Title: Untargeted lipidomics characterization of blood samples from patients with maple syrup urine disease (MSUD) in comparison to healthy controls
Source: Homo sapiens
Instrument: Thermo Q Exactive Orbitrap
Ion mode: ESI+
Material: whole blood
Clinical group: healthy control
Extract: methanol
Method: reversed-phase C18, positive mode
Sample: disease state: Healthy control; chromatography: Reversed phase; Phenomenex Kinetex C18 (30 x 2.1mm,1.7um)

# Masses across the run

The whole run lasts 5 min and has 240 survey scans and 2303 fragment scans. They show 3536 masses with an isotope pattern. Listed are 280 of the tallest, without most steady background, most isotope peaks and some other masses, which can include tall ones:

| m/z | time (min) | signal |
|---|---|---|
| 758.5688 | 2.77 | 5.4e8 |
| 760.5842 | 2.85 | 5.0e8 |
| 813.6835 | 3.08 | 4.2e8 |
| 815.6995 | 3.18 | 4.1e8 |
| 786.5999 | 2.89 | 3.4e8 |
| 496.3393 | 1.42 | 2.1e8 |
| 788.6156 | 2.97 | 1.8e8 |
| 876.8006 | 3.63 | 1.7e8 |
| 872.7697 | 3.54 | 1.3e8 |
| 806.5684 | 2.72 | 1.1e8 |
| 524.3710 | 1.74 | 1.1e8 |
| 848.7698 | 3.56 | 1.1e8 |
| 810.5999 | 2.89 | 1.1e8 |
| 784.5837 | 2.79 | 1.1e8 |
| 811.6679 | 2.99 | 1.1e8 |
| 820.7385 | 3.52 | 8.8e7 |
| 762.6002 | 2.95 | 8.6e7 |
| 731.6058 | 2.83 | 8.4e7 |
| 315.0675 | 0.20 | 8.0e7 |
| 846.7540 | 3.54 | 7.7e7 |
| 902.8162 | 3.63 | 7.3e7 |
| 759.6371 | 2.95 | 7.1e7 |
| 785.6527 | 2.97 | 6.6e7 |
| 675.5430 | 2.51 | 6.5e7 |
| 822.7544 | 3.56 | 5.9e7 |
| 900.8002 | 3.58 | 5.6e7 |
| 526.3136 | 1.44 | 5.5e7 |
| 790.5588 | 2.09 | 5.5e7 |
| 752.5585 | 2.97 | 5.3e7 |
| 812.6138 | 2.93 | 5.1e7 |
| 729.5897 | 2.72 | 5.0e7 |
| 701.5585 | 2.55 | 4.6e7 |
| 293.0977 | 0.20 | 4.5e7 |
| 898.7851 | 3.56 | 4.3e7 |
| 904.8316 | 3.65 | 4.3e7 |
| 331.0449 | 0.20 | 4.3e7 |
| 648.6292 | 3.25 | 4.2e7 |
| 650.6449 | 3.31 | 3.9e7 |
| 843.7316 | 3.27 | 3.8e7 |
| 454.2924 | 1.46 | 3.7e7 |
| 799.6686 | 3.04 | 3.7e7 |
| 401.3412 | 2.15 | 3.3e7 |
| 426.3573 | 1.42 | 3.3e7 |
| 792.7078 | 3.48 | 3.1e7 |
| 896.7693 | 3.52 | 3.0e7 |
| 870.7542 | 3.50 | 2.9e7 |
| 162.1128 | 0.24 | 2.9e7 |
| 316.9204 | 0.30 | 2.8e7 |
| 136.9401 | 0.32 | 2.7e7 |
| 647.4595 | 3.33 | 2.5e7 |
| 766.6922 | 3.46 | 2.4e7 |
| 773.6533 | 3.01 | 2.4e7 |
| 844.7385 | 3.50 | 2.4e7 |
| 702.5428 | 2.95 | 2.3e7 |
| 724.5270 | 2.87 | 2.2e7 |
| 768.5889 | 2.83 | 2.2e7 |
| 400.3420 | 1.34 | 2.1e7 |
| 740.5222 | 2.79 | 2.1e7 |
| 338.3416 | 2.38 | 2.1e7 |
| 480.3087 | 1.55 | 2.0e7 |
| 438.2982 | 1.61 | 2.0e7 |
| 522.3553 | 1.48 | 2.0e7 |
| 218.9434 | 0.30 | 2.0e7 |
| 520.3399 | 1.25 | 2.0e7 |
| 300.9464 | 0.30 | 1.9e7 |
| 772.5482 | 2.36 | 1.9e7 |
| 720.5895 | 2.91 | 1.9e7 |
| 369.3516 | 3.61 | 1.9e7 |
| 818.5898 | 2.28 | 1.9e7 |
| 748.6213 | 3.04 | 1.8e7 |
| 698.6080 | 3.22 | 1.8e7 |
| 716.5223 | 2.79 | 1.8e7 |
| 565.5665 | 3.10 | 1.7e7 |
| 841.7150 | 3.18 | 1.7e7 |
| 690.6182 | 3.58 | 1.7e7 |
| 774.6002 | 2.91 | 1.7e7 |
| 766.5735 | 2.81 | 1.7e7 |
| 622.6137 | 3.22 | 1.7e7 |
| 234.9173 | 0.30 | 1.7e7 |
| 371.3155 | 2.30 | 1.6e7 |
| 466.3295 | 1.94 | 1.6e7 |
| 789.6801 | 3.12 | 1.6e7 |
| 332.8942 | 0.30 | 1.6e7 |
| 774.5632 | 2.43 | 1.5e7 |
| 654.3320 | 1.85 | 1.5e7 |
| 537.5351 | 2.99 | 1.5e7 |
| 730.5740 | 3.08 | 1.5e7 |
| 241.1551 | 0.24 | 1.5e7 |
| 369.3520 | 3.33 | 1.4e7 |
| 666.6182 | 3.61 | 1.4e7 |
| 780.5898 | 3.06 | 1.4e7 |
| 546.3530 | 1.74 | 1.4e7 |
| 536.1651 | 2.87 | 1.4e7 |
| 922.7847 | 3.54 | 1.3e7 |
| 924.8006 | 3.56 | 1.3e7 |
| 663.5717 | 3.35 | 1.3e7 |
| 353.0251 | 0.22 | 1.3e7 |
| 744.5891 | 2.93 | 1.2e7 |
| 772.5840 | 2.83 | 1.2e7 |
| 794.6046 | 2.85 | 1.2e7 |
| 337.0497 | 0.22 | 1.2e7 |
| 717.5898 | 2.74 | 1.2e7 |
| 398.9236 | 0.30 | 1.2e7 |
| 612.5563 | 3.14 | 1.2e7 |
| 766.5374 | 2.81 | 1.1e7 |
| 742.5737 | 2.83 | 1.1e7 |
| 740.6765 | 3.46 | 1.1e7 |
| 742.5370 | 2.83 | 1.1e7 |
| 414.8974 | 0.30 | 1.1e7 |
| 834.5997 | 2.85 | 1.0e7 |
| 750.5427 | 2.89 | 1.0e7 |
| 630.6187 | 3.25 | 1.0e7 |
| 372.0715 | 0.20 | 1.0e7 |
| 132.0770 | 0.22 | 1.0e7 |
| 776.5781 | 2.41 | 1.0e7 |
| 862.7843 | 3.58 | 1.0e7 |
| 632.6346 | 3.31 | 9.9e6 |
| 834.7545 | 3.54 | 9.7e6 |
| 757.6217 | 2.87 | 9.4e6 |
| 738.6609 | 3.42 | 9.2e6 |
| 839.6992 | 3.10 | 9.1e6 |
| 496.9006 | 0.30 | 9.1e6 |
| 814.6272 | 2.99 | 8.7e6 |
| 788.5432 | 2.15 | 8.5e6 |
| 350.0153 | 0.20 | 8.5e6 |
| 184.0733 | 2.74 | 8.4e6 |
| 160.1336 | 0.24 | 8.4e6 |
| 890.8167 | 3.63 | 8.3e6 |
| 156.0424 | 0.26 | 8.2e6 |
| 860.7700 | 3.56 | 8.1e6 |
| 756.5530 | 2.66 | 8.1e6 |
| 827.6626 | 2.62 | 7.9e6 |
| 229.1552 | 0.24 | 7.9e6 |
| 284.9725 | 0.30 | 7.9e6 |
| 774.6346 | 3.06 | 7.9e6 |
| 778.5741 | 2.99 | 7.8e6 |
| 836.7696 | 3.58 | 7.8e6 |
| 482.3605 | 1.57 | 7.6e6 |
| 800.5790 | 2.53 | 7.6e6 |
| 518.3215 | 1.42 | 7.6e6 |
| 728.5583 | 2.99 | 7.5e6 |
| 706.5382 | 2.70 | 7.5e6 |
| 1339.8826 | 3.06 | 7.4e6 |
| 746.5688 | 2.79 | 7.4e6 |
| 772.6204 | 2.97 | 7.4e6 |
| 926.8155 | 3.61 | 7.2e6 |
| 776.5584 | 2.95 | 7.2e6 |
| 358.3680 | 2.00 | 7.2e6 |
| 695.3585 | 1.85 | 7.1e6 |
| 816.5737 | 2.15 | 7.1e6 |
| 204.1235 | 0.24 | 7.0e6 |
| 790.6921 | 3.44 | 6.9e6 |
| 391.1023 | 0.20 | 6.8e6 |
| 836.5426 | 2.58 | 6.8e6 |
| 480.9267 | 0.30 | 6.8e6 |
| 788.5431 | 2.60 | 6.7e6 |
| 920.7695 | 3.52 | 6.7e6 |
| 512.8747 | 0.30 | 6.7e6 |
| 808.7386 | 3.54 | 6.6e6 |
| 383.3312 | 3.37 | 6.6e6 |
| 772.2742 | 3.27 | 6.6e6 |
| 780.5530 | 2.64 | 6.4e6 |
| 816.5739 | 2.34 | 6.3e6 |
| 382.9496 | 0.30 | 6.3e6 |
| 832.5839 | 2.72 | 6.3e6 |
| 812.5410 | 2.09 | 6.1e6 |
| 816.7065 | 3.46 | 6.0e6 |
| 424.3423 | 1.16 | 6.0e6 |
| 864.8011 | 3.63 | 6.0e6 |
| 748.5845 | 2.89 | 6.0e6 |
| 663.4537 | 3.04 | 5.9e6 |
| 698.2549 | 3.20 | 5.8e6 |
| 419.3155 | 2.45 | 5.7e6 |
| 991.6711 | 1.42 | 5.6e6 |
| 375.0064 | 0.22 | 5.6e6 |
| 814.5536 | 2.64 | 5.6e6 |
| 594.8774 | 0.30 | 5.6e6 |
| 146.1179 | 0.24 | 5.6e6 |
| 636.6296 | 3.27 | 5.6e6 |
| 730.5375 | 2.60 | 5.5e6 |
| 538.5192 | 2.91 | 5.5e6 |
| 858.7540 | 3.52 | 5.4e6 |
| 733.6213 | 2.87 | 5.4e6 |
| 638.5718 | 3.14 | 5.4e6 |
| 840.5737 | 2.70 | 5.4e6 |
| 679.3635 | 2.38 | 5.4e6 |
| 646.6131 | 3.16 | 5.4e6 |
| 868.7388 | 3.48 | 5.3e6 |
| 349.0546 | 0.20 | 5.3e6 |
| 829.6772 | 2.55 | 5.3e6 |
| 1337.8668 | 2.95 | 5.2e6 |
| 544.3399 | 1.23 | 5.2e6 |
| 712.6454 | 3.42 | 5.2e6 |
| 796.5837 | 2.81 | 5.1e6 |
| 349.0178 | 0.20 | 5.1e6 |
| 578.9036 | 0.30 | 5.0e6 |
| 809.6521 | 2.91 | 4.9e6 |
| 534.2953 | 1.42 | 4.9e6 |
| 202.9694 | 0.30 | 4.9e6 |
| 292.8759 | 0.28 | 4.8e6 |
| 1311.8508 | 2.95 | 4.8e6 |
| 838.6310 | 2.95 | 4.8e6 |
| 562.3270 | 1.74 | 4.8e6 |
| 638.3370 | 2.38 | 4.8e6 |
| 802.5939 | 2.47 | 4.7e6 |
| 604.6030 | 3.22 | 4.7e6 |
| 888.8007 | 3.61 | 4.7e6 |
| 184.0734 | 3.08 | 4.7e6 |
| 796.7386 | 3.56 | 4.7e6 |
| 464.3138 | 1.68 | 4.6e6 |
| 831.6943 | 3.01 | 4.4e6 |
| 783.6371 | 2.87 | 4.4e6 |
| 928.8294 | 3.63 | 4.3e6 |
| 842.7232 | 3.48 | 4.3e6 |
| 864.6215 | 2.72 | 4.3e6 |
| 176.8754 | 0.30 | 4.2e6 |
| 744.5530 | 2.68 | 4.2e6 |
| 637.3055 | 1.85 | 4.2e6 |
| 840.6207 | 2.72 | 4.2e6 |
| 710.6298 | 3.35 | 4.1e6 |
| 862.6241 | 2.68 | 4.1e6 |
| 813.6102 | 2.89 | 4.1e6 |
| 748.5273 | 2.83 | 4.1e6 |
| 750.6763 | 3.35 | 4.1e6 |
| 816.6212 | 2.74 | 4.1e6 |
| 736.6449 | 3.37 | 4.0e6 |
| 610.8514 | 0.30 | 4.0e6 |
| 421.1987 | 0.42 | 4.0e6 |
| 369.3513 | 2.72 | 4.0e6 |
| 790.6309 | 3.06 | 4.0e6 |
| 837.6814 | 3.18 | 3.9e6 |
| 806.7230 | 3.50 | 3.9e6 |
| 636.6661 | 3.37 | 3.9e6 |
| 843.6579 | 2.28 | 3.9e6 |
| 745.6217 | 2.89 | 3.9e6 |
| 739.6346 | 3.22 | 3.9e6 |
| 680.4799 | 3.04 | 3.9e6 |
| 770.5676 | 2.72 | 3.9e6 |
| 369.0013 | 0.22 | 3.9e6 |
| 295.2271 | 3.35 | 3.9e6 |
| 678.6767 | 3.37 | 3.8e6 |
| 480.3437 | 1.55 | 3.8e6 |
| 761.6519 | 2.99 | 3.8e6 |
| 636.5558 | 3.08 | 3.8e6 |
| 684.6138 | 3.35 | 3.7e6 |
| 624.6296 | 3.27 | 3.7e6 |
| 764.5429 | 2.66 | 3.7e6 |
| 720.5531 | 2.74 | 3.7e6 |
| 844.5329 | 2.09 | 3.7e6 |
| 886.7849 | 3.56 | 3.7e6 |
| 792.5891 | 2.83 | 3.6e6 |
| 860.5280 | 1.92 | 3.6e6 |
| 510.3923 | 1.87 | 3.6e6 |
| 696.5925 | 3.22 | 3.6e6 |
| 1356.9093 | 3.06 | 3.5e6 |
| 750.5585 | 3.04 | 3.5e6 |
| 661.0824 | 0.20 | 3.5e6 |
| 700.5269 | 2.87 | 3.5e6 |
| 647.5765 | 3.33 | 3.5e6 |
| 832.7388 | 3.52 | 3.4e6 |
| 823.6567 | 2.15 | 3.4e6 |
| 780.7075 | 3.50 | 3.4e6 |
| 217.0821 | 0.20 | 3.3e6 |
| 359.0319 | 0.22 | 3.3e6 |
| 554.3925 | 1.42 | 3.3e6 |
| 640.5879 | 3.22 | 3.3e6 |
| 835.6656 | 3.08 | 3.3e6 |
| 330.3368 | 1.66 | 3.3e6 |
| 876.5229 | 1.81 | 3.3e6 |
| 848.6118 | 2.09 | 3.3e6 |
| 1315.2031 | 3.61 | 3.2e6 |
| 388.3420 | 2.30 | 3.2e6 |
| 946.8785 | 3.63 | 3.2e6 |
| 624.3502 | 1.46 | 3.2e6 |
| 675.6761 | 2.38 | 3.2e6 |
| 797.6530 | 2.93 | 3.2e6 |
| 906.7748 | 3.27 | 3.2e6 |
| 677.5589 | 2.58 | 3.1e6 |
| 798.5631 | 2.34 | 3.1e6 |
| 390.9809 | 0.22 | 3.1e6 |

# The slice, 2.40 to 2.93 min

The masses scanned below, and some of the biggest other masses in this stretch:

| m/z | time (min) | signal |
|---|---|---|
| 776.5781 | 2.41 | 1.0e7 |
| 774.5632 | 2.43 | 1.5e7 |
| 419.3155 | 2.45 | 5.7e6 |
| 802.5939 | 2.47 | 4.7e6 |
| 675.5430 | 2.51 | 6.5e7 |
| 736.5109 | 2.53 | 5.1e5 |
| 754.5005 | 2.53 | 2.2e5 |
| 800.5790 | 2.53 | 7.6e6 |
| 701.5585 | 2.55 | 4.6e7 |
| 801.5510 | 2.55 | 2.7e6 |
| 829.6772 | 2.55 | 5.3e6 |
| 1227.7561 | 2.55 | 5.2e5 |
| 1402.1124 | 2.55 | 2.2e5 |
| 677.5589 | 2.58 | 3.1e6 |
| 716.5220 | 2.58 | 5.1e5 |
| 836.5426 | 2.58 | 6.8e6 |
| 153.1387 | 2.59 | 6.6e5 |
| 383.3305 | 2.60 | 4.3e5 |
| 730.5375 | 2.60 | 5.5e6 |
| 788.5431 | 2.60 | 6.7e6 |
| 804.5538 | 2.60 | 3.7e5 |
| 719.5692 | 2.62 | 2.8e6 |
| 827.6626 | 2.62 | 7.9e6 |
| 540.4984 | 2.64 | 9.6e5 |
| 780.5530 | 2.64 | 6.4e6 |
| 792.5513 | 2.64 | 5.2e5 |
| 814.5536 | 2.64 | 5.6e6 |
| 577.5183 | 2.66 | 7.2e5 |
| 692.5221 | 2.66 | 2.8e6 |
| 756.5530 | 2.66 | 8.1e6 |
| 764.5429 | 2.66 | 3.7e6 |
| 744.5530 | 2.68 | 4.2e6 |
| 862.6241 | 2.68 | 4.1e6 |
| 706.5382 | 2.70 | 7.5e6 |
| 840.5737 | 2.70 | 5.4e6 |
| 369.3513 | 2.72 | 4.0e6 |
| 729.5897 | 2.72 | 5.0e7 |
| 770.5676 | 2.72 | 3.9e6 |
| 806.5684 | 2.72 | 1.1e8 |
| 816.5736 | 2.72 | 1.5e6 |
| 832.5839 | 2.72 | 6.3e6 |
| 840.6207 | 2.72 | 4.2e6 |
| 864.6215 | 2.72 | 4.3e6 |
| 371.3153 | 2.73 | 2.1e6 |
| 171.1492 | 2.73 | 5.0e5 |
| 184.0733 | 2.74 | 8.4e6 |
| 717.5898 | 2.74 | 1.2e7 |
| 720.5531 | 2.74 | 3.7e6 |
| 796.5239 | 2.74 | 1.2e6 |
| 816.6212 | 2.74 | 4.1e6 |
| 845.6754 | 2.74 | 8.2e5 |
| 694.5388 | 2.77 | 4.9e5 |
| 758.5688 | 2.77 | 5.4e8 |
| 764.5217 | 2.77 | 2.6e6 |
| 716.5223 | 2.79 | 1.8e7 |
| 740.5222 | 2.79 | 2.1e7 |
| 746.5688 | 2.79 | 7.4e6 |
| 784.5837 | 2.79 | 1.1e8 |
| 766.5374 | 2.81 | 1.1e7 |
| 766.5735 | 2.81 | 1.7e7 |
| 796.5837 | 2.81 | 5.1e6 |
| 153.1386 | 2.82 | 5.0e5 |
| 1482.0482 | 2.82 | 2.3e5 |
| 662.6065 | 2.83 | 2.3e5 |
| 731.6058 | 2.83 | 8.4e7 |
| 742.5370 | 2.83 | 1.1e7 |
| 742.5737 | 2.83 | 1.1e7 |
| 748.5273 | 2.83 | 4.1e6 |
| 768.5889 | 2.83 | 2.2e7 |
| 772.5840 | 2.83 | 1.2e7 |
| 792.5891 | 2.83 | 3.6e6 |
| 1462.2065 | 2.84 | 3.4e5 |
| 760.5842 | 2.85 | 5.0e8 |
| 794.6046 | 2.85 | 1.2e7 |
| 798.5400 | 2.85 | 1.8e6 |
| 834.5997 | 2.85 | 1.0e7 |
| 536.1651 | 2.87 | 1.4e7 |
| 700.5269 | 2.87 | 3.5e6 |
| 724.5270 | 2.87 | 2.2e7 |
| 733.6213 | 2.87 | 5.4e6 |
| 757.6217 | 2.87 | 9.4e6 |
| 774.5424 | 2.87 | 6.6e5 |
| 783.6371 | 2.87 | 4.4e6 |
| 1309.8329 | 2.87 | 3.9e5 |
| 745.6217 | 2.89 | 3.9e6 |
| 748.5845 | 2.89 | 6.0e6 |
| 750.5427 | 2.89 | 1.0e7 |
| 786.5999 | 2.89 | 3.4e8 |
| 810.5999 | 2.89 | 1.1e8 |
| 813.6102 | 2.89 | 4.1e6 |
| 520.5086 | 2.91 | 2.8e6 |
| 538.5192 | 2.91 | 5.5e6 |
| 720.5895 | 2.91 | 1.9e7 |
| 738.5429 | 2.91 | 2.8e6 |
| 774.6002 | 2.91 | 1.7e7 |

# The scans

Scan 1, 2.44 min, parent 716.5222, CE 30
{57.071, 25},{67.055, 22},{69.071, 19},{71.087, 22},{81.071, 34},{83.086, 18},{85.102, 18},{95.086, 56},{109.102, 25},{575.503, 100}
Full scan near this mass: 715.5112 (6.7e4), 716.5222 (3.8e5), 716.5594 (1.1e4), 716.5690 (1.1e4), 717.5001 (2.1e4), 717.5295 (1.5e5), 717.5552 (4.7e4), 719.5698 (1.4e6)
Lipid: PE 34:2 (C39H74NO8P, [M+H]+).

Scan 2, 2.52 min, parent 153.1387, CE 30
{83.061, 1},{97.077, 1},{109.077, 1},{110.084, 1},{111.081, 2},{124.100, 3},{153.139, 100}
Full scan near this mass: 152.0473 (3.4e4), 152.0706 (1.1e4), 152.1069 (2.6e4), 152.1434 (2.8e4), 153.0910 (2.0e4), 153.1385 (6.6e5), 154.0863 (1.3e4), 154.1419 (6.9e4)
The ion is C9H17N2+.

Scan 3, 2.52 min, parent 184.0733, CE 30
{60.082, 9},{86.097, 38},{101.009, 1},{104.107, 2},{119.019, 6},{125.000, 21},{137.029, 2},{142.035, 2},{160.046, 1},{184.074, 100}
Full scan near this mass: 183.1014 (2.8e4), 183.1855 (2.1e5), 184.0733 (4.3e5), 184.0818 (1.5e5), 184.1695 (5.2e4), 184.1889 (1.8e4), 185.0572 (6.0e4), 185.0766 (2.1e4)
The ion is C5H15NO4P+. Possibly formed in the source.

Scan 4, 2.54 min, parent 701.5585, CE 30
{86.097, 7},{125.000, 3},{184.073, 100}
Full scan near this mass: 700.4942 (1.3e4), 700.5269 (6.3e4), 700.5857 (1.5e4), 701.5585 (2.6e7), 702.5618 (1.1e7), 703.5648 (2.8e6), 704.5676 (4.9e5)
Fragments are those of a sphingomyelin. Mass fits SM 34:2;O2, C39H77N2O6P, as [M+H]+.

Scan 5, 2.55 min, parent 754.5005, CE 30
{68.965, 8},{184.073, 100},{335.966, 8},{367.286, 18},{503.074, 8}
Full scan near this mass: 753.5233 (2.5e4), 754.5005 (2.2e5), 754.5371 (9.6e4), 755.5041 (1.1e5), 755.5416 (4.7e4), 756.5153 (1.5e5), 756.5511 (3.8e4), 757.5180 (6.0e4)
The ion is C39H74NNaO9P+. Likely class: Glycerophospholipids. Another ion of the same compound would help confirm this.

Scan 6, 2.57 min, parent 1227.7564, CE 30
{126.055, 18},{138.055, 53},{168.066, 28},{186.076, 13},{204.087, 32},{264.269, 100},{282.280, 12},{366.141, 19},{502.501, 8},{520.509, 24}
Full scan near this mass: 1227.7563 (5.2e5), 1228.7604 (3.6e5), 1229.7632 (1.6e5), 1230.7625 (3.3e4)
C60H111N2O23+; most likely C60H110N2O23 as [M+H]+. No structure assigned. This scan alone may not settle the call.

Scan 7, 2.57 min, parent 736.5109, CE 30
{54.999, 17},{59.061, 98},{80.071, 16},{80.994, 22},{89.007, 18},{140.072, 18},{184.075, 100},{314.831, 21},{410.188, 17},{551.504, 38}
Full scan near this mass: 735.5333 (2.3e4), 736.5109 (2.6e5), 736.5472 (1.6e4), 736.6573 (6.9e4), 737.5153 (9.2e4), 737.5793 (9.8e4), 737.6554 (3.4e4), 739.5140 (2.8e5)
phosphatidylserine; PS 32:0; C38H74NO10P; [M+H]+. Sum composition; the individual chains are not resolved.

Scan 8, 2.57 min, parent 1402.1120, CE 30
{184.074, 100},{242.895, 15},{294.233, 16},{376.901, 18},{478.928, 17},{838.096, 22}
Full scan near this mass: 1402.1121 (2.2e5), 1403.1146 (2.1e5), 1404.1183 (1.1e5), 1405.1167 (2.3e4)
Comes out with scan 4, and the two masses fit one molecule, C39H77N2O6P, as [M+H]+ there and [2M+H]+ here. Probably SM 34:2;O2, C39H77N2O6P, as [2M+H]+. Another ion of the same compound would help confirm this.

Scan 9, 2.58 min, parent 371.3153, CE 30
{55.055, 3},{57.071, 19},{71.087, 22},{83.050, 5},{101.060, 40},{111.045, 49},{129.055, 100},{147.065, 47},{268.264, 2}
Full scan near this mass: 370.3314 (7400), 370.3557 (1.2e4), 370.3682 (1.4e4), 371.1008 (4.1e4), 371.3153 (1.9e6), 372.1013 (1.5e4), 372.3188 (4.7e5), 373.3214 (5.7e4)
Di(2-ethylhexyl) adipate, C22H42O4, [M+H]+, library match (level 2). SMILES CCCCC(CC)COC(=O)CCCCC(=O)OCC(CC)CCCC. Belongs to Lipids and lipid-like molecules / Fatty Acyls.

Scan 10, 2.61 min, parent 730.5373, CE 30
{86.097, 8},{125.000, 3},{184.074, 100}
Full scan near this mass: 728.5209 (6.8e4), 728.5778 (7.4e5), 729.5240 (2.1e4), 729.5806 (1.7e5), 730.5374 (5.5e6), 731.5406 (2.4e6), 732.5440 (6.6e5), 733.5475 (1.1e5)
The ion is C40H77NO8P+. Likely class: Glycerophospholipids.

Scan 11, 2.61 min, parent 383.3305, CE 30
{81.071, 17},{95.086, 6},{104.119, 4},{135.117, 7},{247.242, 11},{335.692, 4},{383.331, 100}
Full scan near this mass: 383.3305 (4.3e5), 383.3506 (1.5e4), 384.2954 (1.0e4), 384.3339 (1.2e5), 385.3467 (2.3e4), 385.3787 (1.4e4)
The ion is C27H43O+. Likely class: Steroids and steroid derivatives.
Structure candidates for C27H42O [M+H]+, most likely first:
- 3,5-cholestadien-7-one, CC(C)CCCC(C)C1CCC2C3C(=O)C=C4C=CCCC4(C)C3CCC12C (0.22)
- Cholest-4,6-Dien-3-One, CC(C)CCCC(C)C1CCC2C3C=CC4=CC(=O)CCC4(C)C3CCC12C (0.09)
- CC(C)CCCC(C)C1CCC2C3C(C=O)=C4C=CCCC4(C)C3CCC12C (0.07)
- CC(C)CCCC(C)C1CCC2C3C=CC4CC(=O)C=CC4(C)C3CCC12C (0.05)
- none of these (0.57)

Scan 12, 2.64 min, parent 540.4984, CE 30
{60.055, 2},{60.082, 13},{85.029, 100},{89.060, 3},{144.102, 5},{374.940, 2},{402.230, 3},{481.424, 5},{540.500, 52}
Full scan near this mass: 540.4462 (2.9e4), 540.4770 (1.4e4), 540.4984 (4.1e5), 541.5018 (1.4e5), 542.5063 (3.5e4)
The ion is C33H66NO4+. Likely class: Fatty Acyls.

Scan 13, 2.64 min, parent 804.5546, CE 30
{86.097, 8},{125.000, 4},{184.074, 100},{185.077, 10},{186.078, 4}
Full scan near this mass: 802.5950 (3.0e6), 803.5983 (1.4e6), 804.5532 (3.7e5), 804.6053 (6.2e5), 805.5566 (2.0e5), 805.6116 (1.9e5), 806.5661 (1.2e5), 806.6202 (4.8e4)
The ion is C46H79NO8P+. Likely class: Glycerophospholipids.

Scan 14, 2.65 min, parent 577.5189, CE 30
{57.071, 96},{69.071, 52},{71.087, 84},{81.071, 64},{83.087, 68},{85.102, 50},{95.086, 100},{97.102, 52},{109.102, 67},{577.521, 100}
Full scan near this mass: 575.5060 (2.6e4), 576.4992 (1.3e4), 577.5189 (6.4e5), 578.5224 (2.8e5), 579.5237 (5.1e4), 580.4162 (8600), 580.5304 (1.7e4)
The ion is C37H69O4+. Likely class: Glycerolipids.

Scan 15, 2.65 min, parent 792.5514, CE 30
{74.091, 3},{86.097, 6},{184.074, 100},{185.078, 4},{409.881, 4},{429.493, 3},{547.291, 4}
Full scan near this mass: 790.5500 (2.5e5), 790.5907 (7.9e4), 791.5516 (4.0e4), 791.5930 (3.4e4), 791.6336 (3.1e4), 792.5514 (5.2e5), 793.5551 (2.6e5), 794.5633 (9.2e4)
The ion is C45H79NO8P+. Likely class: Glycerophospholipids.

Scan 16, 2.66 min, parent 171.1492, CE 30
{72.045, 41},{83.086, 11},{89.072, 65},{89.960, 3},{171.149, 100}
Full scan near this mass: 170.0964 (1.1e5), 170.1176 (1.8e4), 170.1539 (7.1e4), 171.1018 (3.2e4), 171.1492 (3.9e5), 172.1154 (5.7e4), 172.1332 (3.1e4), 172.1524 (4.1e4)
C9H19N2O+; most likely C9H18N2O as [M+H]+. No structure assigned.
Structure candidates for C9H18N2O [M+H]+, most likely first:
- 3-Cyclohexyl-1,1-dimethylurea, CN(C)C(=O)NC1CCCCC1 (0.28)
- none of these (0.72)

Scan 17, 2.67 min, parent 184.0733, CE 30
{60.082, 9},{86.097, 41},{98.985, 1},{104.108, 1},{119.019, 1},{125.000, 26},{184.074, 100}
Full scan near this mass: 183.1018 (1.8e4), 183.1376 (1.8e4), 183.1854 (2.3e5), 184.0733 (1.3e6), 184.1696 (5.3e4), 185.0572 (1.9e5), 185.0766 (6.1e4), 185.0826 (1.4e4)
The ion is C5H15NO4P+. Possibly formed in the source.

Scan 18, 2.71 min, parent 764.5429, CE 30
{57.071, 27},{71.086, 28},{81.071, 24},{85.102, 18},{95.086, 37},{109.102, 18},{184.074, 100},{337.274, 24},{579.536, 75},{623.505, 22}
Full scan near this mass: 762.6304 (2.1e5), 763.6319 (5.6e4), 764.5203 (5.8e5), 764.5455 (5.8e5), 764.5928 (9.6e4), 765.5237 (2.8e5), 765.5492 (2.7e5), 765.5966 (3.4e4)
Probably PS 34:0, C40H78NO10P, as [M+H]+. The spectrum may be mixed.

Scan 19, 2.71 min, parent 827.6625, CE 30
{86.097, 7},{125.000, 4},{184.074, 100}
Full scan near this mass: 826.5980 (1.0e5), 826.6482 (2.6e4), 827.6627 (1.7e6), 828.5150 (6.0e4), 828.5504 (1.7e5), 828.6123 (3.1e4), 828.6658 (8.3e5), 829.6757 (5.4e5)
Tentative composition C47H92N2O7P+. Another ion of the same compound would help confirm this.

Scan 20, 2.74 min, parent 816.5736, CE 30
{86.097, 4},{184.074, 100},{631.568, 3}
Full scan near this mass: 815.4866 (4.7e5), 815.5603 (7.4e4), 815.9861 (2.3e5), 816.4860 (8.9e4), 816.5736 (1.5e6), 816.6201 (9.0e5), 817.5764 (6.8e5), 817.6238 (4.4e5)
Tentative composition C44H83NO10P+. Likely class: Glycerophospholipids.

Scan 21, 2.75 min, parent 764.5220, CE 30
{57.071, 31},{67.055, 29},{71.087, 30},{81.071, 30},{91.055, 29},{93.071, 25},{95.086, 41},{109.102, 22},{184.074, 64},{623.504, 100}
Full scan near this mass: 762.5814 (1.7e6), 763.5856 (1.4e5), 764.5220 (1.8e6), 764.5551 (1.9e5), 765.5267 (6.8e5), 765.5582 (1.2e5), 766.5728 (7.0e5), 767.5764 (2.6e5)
The ion is C43H75NO8P+. Likely class: Glycerophospholipids.

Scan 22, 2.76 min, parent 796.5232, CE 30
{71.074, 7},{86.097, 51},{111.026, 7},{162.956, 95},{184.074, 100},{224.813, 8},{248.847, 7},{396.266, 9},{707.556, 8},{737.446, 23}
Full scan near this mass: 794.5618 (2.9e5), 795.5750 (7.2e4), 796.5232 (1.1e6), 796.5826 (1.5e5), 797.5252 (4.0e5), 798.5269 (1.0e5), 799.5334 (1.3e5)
Tentative composition C45H76NNaO7P+. Likely class: Glycerophospholipids. Another ion of the same compound would help confirm this.

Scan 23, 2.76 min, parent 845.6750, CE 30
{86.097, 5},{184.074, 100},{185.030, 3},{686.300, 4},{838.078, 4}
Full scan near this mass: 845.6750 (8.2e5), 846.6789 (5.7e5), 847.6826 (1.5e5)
C47H94N2O8P+; most likely C47H90NO8P as [M+NH4]+. No structure assigned. Likely class: Glycerophospholipids.

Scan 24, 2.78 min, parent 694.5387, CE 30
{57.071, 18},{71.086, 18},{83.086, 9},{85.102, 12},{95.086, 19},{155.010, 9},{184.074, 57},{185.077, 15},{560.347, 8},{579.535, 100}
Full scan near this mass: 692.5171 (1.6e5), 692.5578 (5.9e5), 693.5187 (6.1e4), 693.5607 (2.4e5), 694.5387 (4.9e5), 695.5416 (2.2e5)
The ion is C37H77NO8P+. Likely class: Glycerophospholipids.

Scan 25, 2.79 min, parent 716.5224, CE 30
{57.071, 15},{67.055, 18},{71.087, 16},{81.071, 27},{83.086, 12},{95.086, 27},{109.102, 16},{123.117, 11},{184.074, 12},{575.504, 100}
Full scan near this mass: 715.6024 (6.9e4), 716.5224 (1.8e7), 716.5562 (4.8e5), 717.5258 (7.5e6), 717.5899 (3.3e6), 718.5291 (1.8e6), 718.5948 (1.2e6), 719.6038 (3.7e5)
The ion is C39H75NO8P+. Likely class: Glycerophospholipids.

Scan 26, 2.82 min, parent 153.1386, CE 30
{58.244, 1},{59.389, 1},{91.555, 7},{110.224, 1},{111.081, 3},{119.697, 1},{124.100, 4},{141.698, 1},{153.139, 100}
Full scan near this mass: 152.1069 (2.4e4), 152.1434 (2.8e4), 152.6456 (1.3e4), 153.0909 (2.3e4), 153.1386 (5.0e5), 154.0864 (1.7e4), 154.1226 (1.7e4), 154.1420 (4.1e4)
Tentative composition C9H17N2+.

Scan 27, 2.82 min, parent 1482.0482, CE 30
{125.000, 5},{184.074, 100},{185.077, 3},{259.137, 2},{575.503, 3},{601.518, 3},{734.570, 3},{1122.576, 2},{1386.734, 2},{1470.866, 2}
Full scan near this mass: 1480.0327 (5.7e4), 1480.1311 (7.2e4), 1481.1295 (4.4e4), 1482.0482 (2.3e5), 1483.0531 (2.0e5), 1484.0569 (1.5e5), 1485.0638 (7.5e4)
Probably PC 32:2, C40H76NO8P, as [2M+Na]+. Another ion of the same compound would help confirm this.

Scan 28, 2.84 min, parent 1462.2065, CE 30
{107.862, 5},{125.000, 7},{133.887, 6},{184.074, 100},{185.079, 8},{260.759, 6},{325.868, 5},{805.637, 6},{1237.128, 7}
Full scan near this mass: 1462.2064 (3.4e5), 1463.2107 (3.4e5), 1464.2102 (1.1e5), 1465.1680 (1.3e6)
Probably SM 36:1;O2, C41H83N2O6P, as [2M+H]+. Another ion of the same compound would help confirm this.

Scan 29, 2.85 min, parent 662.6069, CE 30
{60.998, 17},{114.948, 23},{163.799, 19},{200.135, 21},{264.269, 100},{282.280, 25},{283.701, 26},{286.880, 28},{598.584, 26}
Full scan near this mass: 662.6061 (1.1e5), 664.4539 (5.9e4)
Tentative composition C42H80NO4+.

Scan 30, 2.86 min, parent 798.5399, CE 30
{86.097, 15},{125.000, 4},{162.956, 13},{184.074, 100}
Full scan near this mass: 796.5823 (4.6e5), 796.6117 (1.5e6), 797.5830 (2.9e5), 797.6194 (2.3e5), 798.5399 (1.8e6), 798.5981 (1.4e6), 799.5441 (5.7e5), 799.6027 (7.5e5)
Probably PC 34:1, C42H82NO8P, as [M+K]+. Another ion of the same compound would help confirm this.

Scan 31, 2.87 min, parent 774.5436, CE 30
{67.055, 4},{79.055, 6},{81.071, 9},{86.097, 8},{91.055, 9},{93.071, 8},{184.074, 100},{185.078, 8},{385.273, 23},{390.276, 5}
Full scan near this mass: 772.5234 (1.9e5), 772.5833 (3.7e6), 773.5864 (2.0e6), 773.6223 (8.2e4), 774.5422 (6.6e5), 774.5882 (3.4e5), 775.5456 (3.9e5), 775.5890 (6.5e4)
The ion is C45H77NO7P+. Likely class: Glycerophospholipids. This scan alone may not settle the call.

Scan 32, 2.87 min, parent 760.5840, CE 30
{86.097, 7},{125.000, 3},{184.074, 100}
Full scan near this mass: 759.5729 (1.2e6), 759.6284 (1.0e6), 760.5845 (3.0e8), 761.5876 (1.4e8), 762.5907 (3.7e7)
Appears at about the same time as scan 30, and together they fit one molecule, C42H82NO8P, as [M+K]+ there and [M+H]+ here. Lipid: PC 34:1 (C42H82NO8P, [M+H]+). Only the total of carbons and double bonds is known.

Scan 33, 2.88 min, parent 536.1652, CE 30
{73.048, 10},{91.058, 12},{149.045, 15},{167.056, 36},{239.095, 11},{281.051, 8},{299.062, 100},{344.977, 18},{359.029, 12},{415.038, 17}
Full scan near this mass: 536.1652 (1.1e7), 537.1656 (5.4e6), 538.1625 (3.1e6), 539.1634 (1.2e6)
Reads as siloxane background ion.

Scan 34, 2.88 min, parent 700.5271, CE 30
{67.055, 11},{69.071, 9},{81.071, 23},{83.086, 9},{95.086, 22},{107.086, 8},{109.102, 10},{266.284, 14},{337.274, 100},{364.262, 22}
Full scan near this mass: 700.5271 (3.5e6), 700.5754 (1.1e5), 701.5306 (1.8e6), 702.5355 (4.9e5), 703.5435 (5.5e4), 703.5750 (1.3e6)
The ion is C39H75NO7P+.

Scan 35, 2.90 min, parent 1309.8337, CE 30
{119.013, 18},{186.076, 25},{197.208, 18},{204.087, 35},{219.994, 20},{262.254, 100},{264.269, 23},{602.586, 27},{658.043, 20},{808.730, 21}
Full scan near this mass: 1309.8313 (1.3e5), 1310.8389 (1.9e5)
Tentative composition C66H121N2O23+. This scan alone may not settle the call.

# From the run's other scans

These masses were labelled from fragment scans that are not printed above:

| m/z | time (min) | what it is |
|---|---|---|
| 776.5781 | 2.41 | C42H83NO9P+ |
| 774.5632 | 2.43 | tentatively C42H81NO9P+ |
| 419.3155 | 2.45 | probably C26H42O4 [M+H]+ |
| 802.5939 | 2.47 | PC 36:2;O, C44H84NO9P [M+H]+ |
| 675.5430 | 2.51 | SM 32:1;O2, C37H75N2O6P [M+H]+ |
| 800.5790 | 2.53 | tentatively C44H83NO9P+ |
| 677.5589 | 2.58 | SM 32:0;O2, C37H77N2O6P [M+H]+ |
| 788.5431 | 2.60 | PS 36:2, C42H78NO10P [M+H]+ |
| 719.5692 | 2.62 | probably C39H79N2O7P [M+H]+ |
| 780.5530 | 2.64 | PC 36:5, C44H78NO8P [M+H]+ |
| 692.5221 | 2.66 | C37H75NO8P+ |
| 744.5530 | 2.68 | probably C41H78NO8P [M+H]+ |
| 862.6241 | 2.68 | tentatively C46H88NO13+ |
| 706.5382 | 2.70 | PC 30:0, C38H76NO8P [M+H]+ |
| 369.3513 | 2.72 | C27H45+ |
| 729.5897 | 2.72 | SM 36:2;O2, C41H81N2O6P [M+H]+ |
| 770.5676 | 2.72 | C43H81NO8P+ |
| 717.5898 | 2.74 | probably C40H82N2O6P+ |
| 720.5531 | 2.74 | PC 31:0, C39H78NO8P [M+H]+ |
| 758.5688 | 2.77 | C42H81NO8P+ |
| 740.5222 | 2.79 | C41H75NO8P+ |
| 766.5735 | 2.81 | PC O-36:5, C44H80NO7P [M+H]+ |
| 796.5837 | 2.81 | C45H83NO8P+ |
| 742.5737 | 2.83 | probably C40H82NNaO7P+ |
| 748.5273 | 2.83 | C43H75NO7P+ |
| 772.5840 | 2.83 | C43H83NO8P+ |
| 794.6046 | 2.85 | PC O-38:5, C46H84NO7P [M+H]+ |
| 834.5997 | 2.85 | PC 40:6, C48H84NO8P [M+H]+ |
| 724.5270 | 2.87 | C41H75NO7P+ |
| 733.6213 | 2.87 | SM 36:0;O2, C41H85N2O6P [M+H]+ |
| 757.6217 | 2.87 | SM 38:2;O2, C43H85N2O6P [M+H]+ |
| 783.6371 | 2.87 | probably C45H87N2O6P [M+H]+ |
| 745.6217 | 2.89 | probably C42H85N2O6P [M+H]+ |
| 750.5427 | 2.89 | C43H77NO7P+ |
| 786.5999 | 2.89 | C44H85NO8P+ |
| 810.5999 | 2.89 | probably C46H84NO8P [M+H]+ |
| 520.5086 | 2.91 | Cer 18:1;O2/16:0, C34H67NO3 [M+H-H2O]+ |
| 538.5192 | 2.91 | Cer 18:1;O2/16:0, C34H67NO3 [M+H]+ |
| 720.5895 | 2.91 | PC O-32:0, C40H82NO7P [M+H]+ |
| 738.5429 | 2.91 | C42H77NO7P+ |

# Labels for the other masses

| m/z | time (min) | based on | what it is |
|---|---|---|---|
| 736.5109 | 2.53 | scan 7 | PS 32:0, C38H74NO10P [M+H]+ |
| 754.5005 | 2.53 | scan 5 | probably C39H74NNaO9P+ |
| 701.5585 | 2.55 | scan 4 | SM 34:2;O2, C39H77N2O6P [M+H]+ |
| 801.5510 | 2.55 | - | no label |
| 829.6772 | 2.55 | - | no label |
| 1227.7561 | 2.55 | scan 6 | probably C60H110N2O23 [M+H]+ |
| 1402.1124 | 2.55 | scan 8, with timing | probably [2M+H]+ of the molecule that gives 701.5585 (SM 34:2;O2) |
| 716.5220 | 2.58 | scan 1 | PE 34:2, C39H74NO8P [M+H]+ |
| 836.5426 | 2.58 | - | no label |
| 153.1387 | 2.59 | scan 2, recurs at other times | C9H17N2+ (perhaps background, or a peak's tail) |
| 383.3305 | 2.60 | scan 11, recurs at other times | C27H43O+ (perhaps background, or a peak's tail) |
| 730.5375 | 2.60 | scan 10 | C40H77NO8P+ |
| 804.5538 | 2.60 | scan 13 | C46H79NO8P+ |
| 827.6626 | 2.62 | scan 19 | tentatively C47H92N2O7P+ |
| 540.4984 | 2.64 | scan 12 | C33H66NO4+ |
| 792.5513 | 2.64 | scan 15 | C45H79NO8P+ |
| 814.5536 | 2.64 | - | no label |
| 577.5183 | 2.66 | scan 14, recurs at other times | C37H69O4+ (perhaps background, or a peak's tail) |
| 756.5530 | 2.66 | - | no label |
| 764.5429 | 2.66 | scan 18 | likely PS 34:0, C40H78NO10P [M+H]+ (the spectrum may be mixed) |
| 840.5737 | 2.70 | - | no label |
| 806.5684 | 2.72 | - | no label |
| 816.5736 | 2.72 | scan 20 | tentatively C44H83NO10P+ |
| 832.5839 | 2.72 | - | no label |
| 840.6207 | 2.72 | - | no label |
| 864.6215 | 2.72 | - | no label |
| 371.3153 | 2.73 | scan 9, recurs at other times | putatively Di(2-ethylhexyl) adipate, C22H42O4 [M+H]+, usually a lab contaminant (perhaps background, or a peak's tail) |
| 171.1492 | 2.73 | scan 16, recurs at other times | probably C9H18N2O [M+H]+ (perhaps background, or a peak's tail) |
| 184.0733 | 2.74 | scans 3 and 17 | C5H15NO4P+ |
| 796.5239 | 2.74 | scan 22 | tentatively C45H76NNaO7P+ |
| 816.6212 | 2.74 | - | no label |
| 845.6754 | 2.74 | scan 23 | probably C47H90NO8P [M+NH4]+ |
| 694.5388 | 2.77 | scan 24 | C37H77NO8P+ |
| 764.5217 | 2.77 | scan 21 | C43H75NO8P+ |
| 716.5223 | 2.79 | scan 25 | C39H75NO8P+ |
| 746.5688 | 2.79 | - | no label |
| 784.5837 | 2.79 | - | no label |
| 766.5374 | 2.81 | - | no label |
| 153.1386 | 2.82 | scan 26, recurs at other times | tentatively C9H17N2+ (perhaps background, or a peak's tail) |
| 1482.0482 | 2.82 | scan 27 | likely PC 32:2, C40H76NO8P [2M+Na]+ |
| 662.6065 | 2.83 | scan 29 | tentatively C42H80NO4+ |
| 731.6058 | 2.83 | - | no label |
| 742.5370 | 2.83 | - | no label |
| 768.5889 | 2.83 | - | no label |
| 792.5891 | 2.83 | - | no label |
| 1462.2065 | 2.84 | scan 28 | likely SM 36:1;O2, C41H83N2O6P [2M+H]+ |
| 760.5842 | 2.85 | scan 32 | PC 34:1, C42H82NO8P [M+H]+ |
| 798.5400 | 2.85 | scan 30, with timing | probably [M+K]+ of the molecule that gives 760.5842 (PC 34:1) |
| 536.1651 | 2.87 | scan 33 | probably a siloxane background ion |
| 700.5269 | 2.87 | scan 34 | probably C39H75NO7P+ |
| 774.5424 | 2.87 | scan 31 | probably C45H77NO7P+ |
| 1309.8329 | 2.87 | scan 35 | tentatively C66H121N2O23+ |
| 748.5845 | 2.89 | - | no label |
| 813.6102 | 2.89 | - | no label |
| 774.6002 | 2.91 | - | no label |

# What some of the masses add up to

- At 2.55 min, 2 masses probably come from one molecule, SM 34:2;O2 (C39H77N2O6P): 701.5585 [M+H]+ and 1402.1124 [2M+H]+.
- At 2.85 min, 2 masses probably come from one molecule, PC 34:1 (C42H82NO8P): 760.5842 [M+H]+ and 798.5400 [M+K]+.